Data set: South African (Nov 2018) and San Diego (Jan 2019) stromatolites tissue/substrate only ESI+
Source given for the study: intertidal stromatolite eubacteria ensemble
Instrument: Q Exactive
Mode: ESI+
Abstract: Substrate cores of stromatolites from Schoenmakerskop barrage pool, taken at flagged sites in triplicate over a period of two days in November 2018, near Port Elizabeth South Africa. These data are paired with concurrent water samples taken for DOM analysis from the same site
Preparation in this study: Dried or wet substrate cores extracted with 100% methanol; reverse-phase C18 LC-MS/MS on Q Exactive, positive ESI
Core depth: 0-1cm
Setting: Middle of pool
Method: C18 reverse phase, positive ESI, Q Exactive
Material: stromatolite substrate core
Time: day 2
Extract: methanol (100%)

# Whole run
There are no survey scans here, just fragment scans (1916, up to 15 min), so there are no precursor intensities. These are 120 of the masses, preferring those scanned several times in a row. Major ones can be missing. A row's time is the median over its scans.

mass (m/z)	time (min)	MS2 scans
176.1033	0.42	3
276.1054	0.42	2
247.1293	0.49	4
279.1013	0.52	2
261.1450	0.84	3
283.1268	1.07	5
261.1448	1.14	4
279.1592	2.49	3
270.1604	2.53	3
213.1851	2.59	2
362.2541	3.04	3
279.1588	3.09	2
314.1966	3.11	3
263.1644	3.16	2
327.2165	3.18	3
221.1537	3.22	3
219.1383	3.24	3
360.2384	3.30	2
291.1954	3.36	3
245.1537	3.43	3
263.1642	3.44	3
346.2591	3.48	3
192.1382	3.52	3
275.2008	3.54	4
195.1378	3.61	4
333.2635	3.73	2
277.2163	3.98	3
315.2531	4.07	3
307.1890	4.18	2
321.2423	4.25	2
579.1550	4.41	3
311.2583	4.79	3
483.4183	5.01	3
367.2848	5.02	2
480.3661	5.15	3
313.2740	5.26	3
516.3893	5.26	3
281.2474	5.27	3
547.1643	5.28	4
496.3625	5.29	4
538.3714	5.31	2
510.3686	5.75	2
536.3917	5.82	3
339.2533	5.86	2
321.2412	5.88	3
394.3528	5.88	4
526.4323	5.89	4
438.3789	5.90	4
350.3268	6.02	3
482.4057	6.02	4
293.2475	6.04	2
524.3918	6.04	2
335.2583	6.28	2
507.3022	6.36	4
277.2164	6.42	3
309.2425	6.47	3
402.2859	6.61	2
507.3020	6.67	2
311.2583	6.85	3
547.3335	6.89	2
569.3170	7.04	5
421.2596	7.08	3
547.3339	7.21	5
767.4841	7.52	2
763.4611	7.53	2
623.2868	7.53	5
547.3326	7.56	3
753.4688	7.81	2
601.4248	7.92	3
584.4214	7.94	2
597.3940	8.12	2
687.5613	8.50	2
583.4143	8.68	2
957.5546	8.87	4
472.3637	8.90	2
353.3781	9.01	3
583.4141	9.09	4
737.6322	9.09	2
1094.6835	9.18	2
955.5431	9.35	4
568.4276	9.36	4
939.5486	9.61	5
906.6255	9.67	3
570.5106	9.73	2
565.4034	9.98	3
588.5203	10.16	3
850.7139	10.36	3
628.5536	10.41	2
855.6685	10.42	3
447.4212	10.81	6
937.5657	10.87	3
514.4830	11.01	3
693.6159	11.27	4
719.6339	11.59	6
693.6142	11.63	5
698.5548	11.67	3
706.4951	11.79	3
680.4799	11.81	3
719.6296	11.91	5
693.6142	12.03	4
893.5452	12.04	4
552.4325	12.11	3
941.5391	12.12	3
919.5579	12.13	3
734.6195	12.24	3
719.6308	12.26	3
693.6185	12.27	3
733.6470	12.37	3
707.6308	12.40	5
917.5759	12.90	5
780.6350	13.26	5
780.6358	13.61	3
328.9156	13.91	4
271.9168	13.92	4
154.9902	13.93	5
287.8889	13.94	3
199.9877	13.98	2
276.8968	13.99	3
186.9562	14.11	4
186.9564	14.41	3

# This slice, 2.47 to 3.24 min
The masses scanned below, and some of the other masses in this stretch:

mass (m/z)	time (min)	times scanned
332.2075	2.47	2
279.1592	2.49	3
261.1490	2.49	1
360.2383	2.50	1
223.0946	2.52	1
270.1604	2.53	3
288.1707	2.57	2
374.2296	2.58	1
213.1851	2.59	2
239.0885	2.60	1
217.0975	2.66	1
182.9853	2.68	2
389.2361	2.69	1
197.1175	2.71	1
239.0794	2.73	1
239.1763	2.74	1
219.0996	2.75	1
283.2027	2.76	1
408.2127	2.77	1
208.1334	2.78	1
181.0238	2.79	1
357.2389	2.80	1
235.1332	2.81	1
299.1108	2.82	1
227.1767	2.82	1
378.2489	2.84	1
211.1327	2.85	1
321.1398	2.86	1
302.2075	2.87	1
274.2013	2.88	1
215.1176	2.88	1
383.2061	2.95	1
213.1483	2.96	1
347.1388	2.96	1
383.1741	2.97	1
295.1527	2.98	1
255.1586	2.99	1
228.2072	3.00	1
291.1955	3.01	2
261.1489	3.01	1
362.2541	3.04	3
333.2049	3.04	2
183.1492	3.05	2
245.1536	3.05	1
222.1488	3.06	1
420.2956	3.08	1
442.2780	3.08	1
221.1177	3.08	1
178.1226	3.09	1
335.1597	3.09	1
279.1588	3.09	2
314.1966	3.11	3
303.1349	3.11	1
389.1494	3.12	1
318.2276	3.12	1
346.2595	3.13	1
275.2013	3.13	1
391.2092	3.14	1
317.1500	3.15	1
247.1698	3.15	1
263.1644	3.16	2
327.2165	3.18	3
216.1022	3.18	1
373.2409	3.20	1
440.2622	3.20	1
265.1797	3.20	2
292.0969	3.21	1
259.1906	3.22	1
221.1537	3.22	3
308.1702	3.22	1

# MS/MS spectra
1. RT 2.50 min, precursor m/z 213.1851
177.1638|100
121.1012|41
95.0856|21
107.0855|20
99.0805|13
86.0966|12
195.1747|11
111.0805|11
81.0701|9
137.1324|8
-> Losses from the precursor: H2O to 195.1747, 2 H2O to 177.1638. Small ions: 137.1324 C10H17+, 111.0805 C7H11O+, 99.0805 C6H11O+, 95.0856 C7H11+, 81.0701 C6H9+.

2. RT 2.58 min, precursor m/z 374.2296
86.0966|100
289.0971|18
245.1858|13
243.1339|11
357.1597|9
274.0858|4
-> Tentatively CC(C)CC(NC(=O)C(CC(C)C)NC(=O)CCC(N)C(=O)O)C(=O)O or a related isomer (C17H31N3O6, [M+H]+). Class: Carboxylic acids and derivatives.
Candidates for C17H31N3O6 [M+H]+, with the chance of each: CC(C)CC(NC(=O)C(CC(C)C)NC(=O)CCC(N)C(=O)O)C(=O)O: 0.41 | CCCCC(NC(=O)C(CC(C)C)NC(=O)CCC(N)C(=O)O)C(=O)O: 0.04 | other: 0.55

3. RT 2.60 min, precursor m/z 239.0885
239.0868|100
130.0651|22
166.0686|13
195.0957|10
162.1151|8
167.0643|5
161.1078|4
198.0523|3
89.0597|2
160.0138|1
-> Small ions: 130.0651 C9H8N+, 89.0597 C4H9O2+. Commonly read as 130.0651 (indole methylene), though other structures fit.

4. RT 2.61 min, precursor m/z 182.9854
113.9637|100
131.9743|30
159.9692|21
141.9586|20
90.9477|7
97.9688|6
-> Reads as inorganic or metal-containing ion.

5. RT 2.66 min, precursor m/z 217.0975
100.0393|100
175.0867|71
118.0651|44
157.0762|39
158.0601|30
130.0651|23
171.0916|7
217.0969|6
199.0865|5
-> Composition C12H13N2O2+; not identified further. Class: Indoles and derivatives.

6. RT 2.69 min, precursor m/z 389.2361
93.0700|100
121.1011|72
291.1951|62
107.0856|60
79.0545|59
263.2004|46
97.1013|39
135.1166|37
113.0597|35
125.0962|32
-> Formula candidates: C20H37O5S+ 0.47. Small ions: 135.1166 C10H15+, 107.0856 C8H11+, 97.1013 C7H13+, 93.0700 C7H9+, 79.0545 C6H7+.

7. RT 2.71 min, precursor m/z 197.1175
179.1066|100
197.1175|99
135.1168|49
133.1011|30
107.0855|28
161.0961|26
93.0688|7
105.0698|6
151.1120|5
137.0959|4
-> Fragments: 179.1066 C11H15O2+, 135.1168 C10H15+, 133.1011 C10H13+, 107.0855 C8H11+. Level 2: Loliolide | C11H16O3 | [M+H]+ | CC1(C)CC(O)CC2(C)OC(=O)C=C12. Compound class: Benzofurans.

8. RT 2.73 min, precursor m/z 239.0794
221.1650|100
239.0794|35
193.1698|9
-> Composition C12H12N2NaO2+; not identified further. This ion alone may not settle the call.

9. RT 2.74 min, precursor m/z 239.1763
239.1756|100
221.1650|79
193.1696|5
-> Composition C13H23N2O2+; not identified further.

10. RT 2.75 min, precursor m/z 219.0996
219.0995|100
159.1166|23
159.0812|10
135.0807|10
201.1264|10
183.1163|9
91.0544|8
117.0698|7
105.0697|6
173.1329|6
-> Comes out with scan 7, and together they fit one molecule, C11H16O3, as [M+H]+ there and [M+Na]+ here. That would make the ion C11H16NaO3+.

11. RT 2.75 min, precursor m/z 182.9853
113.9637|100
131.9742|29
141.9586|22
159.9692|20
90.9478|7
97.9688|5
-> Reads as inorganic or metal-containing ion.

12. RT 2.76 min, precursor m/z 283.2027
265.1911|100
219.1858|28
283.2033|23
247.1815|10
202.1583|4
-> Best ion formula, uncertain: C15H27N2O3+.

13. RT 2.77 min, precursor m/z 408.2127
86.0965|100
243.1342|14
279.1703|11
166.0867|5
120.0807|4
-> Likely formula C20H29N3O6 ([M+H]+, ion C20H30N3O6+). Class: Carboxylic acids and derivatives.
Candidates for C20H29N3O6 [M+H]+, with the chance of each: CC(C)CC(NC(=O)CCC(N)C(=O)O)C(=O)NC(Cc1ccccc1)C(=O)O (in silico): 0.20 | CCC(C)C(NC(=O)CCC(N)C(=O)O)C(=O)NC(Cc1ccccc1)C(=O)O: 0.12 | other: 0.68

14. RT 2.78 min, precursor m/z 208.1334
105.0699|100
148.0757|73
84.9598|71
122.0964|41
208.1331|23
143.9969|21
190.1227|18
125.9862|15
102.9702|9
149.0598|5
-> Composition C12H18NO2+; not identified further.

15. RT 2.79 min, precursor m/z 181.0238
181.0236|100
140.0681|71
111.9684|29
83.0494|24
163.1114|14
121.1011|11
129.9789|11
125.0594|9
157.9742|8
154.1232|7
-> Unknown.

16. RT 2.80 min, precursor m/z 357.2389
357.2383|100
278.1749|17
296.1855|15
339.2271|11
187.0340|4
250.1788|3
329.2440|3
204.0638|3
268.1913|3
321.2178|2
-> Composition C18H33N2O5+; not identified further.

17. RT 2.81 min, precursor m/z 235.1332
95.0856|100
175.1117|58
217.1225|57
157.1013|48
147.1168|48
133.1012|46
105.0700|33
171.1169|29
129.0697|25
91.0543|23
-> Composition C14H19O3+; not identified further.

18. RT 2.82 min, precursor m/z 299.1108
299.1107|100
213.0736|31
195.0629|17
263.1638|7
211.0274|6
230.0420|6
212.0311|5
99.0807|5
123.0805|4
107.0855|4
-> Best ion formula, uncertain: C12H20NaO7+. This scan alone may not settle the call.

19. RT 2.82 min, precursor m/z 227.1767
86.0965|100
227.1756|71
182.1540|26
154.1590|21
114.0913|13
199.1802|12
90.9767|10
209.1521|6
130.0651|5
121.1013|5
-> Likely formula C12H22N2O2 ([M+H]+, ion C12H23N2O2+). Class: Carboxylic acids and derivatives.
Candidates for C12H22N2O2 [M+H]+, with the chance of each: Cyclo(L-leucyl-leucyl), CC(C)CC1NC(=O)C(CC(C)C)NC1=O: 0.51 | Cyclo-(Leu-Ile), CCC(C)C1N=C(O)C(CC(C)C)N=C1O: 0.04 | other: 0.45

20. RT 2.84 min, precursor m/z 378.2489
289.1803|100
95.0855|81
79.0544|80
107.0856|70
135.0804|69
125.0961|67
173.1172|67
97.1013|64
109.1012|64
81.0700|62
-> Assigned product ions: 289.1803 C18H25O3+, 135.0804 C9H11O+, 125.0961 C8H13O+, 107.0856 C8H11+, 95.0855 C7H11+, 79.0544 C6H7+. Likely formula C18H32O7 ([M+NH4]+, ion C18H36NO7+).

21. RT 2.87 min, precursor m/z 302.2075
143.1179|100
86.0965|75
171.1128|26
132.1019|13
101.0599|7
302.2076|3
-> Likely formula C14H27N3O4 ([M+H]+, ion C14H28N3O4+).
Candidates for C14H27N3O4 [M+H]+, with the chance of each: Gly-Ile-Ile, CCC(C)C(NC(=O)C(NC(=O)CN)C(C)CC)C(=O)O: 0.17 | Gly-Leu-Ile, CCC(C)C(NC(=O)C(CC(C)C)NC(=O)CN)C(=O)O: 0.05 | Gly-Ile-Leu, CCC(C)C(NC(=O)CN)C(=O)NC(CC(C)C)C(=O)O: 0.04 | other: 0.74

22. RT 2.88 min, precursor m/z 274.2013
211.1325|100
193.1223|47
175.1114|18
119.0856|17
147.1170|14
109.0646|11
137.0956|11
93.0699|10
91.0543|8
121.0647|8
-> Composition C14H28NO4+; not identified further.

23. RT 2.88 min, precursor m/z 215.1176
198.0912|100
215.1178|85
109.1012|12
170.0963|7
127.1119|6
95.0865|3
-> Composition C13H15N2O+; not identified further.

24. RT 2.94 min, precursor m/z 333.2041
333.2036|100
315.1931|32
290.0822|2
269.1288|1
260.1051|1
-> Best ion formula, uncertain: C18H30NaO4+. This ion alone may not settle the call.

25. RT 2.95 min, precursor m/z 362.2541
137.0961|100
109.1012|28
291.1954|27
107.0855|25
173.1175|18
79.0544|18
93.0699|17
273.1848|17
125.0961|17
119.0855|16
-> Likely formula C18H32O6 ([M+NH4]+, ion C18H36NO6+).
Candidates for C18H32O6 [M+NH4]+, with the chance of each: delta14-10-PhytoF, CCC(O)C=CC1OC(C(O)CCCCCCCC(=O)O)CC1O: 0.13 | delta14-9-PhytoF, CCC(O)C=CC(O)C1CC(O)C(CCCCCCCC(=O)O)O1: 0.09 | delta10-13-PhytoF, CCC1OC(C(O)C=CC(O)CCCCCCCC(=O)O)CC1O: 0.04 | FA 18:2+4O, CCC(O)C1CC(O)C(C=CC(O)CCCCCCCC(=O)O)O1: 0.04 | other: 0.70

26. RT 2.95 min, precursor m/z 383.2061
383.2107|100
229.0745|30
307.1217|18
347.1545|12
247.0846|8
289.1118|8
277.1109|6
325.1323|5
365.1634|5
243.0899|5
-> Probably not a sample metabolite as such: calcium adduct ion, CaC18H35N2O2S+.

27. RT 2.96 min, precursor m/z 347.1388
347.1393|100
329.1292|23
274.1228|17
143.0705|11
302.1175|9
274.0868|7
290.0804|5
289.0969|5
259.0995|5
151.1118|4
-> Formula candidates: C21H19N2O3+ 0.89; C13H23N4O5S+ 0.10. If right, neutral C21H18N2O3, [M+H]+. Losses from the precursor: H2O to 329.1292, CH3NO to 302.1175. Small ions: 151.1118 C10H15O+, 143.0705 C7H11O3+.

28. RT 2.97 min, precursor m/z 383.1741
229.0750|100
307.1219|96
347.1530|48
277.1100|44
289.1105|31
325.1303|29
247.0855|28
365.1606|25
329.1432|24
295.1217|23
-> Formula candidates: C16H31O8S+ 0.11. Losses from the precursor: 2 H2O to 347.1530, 3 H2O to 329.1432.

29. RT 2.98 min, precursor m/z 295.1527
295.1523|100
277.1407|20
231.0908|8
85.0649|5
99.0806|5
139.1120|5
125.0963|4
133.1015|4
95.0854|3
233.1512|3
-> Best ion formula, uncertain: C14H24NaO5+. This scan alone may not settle the call.

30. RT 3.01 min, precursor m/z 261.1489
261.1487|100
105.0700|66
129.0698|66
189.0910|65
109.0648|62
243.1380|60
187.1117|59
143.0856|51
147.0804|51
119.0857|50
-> Fragments: 189.0910 C12H13O2+, 129.0698 C10H9+, 105.0700 C8H9+. Level 3: related to the [M+H]+ ion of Damsin, C=C1C(=O)OC2C1CCC(C)C1CCC(=O)C12C, with +C (+12.0000 Da). 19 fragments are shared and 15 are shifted. So [M+H]+ of C16H20O3. The formula is firmer than the structure.

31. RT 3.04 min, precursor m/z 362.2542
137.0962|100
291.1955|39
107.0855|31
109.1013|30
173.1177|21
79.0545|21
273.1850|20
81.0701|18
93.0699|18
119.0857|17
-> Likely formula C18H32O6 ([M+NH4]+, ion C18H36NO6+).
Candidates for C18H32O6 [M+NH4]+, with the chance of each: delta14-10-PhytoF, CCC(O)C=CC1OC(C(O)CCCCCCCC(=O)O)CC1O: 0.13 | delta14-9-PhytoF, CCC(O)C=CC(O)C1CC(O)C(CCCCCCCC(=O)O)O1: 0.09 | delta10-13-PhytoF, CCC1OC(C(O)C=CC(O)CCCCCCCC(=O)O)CC1O: 0.04 | FA 18:2+4O, CCC(O)C1CC(O)C(C=CC(O)CCCCCCCC(=O)O)O1: 0.04 | other: 0.70

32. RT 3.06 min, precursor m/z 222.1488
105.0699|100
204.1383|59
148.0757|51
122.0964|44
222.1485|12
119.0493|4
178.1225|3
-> Composition C13H20NO2+; not identified further. Class: Fatty Acyls.

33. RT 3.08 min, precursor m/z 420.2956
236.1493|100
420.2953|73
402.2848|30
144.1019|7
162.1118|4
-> C21H42NO7+ fits the precursor's mass; [M+H]+ of C21H41NO7. Structure not assigned.

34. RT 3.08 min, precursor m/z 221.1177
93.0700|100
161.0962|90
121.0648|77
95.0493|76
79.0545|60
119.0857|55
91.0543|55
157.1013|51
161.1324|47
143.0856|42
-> Fragment formulas: 161.0962 C11H13O+, 121.0648 C8H9O+, 95.0493 C6H7O+, 93.0700 C7H9+. Composition C13H17O3+; not identified further.

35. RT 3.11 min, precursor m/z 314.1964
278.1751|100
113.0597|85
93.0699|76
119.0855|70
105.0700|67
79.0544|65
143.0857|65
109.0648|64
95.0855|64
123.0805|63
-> Composition C16H28NO5+; not identified further.

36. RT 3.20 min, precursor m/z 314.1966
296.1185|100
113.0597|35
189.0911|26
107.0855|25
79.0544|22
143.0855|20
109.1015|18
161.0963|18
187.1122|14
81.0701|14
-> Likely formula C16H24O5 ([M+NH4]+, ion C16H28NO5+).

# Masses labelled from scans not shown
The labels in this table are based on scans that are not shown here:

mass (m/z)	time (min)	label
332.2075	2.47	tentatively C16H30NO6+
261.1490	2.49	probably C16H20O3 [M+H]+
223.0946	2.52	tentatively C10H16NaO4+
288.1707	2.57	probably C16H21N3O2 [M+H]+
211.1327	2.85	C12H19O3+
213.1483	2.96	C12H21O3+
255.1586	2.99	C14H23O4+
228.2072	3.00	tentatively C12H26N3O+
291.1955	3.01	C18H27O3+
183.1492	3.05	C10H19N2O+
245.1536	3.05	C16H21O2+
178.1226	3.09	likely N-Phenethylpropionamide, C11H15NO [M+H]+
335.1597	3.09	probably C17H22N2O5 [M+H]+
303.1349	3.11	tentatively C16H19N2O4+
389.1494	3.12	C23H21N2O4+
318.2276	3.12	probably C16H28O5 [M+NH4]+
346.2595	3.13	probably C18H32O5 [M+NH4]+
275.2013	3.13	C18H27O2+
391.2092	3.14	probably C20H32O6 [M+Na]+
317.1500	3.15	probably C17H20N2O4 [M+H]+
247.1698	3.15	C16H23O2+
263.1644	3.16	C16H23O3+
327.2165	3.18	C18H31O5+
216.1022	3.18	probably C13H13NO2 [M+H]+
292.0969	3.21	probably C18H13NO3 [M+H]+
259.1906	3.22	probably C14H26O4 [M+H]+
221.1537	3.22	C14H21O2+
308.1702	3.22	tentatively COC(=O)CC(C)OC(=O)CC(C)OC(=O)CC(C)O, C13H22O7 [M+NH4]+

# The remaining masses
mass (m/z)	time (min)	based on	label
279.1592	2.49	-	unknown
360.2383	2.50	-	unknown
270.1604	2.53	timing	probably [M+H-H2O]+ of the molecule that gives 288.1707 (C16H21N3O2)
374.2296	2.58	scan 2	tentatively CC(C)CC(NC(=O)C(CC(C)C)NC(=O)CCC(N)C(=O)O)C(=O)O or an isomer, C17H31N3O6 [M+H]+
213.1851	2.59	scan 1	unknown
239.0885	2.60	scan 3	unknown
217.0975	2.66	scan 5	C12H13N2O2+
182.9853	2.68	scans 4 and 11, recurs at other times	probably an inorganic or metal-containing ion (perhaps background, or a peak's tail)
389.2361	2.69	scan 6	unknown
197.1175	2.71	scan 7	putatively Loliolide, C11H16O3 [M+H]+
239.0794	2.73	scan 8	probably C12H12N2NaO2+
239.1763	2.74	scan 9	C13H23N2O2+
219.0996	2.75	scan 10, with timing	probably [M+Na]+ of the molecule that gives 197.1175 (putatively Loliolide)
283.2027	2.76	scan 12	tentatively C15H27N2O3+
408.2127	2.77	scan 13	probably C20H29N3O6 [M+H]+
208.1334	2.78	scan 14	C12H18NO2+
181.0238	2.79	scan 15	unknown
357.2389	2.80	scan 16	C18H33N2O5+
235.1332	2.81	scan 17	C14H19O3+
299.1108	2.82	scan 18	tentatively C12H20NaO7+
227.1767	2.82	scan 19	probably C12H22N2O2 [M+H]+
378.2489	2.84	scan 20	probably C18H32O7 [M+NH4]+
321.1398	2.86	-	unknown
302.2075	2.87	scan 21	probably C14H27N3O4 [M+H]+
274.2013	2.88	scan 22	C14H28NO4+
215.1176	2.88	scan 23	C13H15N2O+
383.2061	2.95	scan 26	probably a calcium adduct ion
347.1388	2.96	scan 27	unknown
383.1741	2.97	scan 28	unknown
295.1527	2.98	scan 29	tentatively C14H24NaO5+
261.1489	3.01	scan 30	probably C16H20O3 [M+H]+
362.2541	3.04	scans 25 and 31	probably C18H32O6 [M+NH4]+
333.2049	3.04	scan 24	tentatively C18H30NaO4+
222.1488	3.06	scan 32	C13H20NO2+
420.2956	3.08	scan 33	probably C21H41NO7 [M+H]+
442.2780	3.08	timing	probably [M+Na]+ of the molecule that gives 420.2956 (C21H41NO7)
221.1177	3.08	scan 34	C13H17O3+
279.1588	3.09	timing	probably [M+H-H2O]+ of the molecule that gives 314.1966 (C16H24O5)
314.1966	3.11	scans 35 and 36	probably C16H24O5 [M+NH4]+
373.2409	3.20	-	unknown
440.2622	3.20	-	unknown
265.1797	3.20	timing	probably [M+H-2H2O]+ of the molecule that gives 318.2276 (C16H28O5)

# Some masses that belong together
- At 2.57 min, 2 masses probably come from one molecule, C16H21N3O2: 288.1707 [M+H]+ and 270.1604 [M+H-H2O]+.
- At 2.71 min, 2 masses probably come from one molecule, putatively Loliolide (C11H16O3): 197.1175 [M+H]+ and 219.0996 [M+Na]+.
- At 3.08 min, 2 masses probably come from one molecule, C21H41NO7: 420.2956 [M+H]+ and 442.2780 [M+Na]+.
- At 3.11 min, 2 masses probably come from one molecule, C16H24O5: 314.1966 [M+NH4]+ and 279.1588 [M+H-H2O]+.
- At 3.12 min, 2 masses probably come from one molecule, C16H28O5: 318.2276 [M+NH4]+ and 265.1797 [M+H-2H2O]+.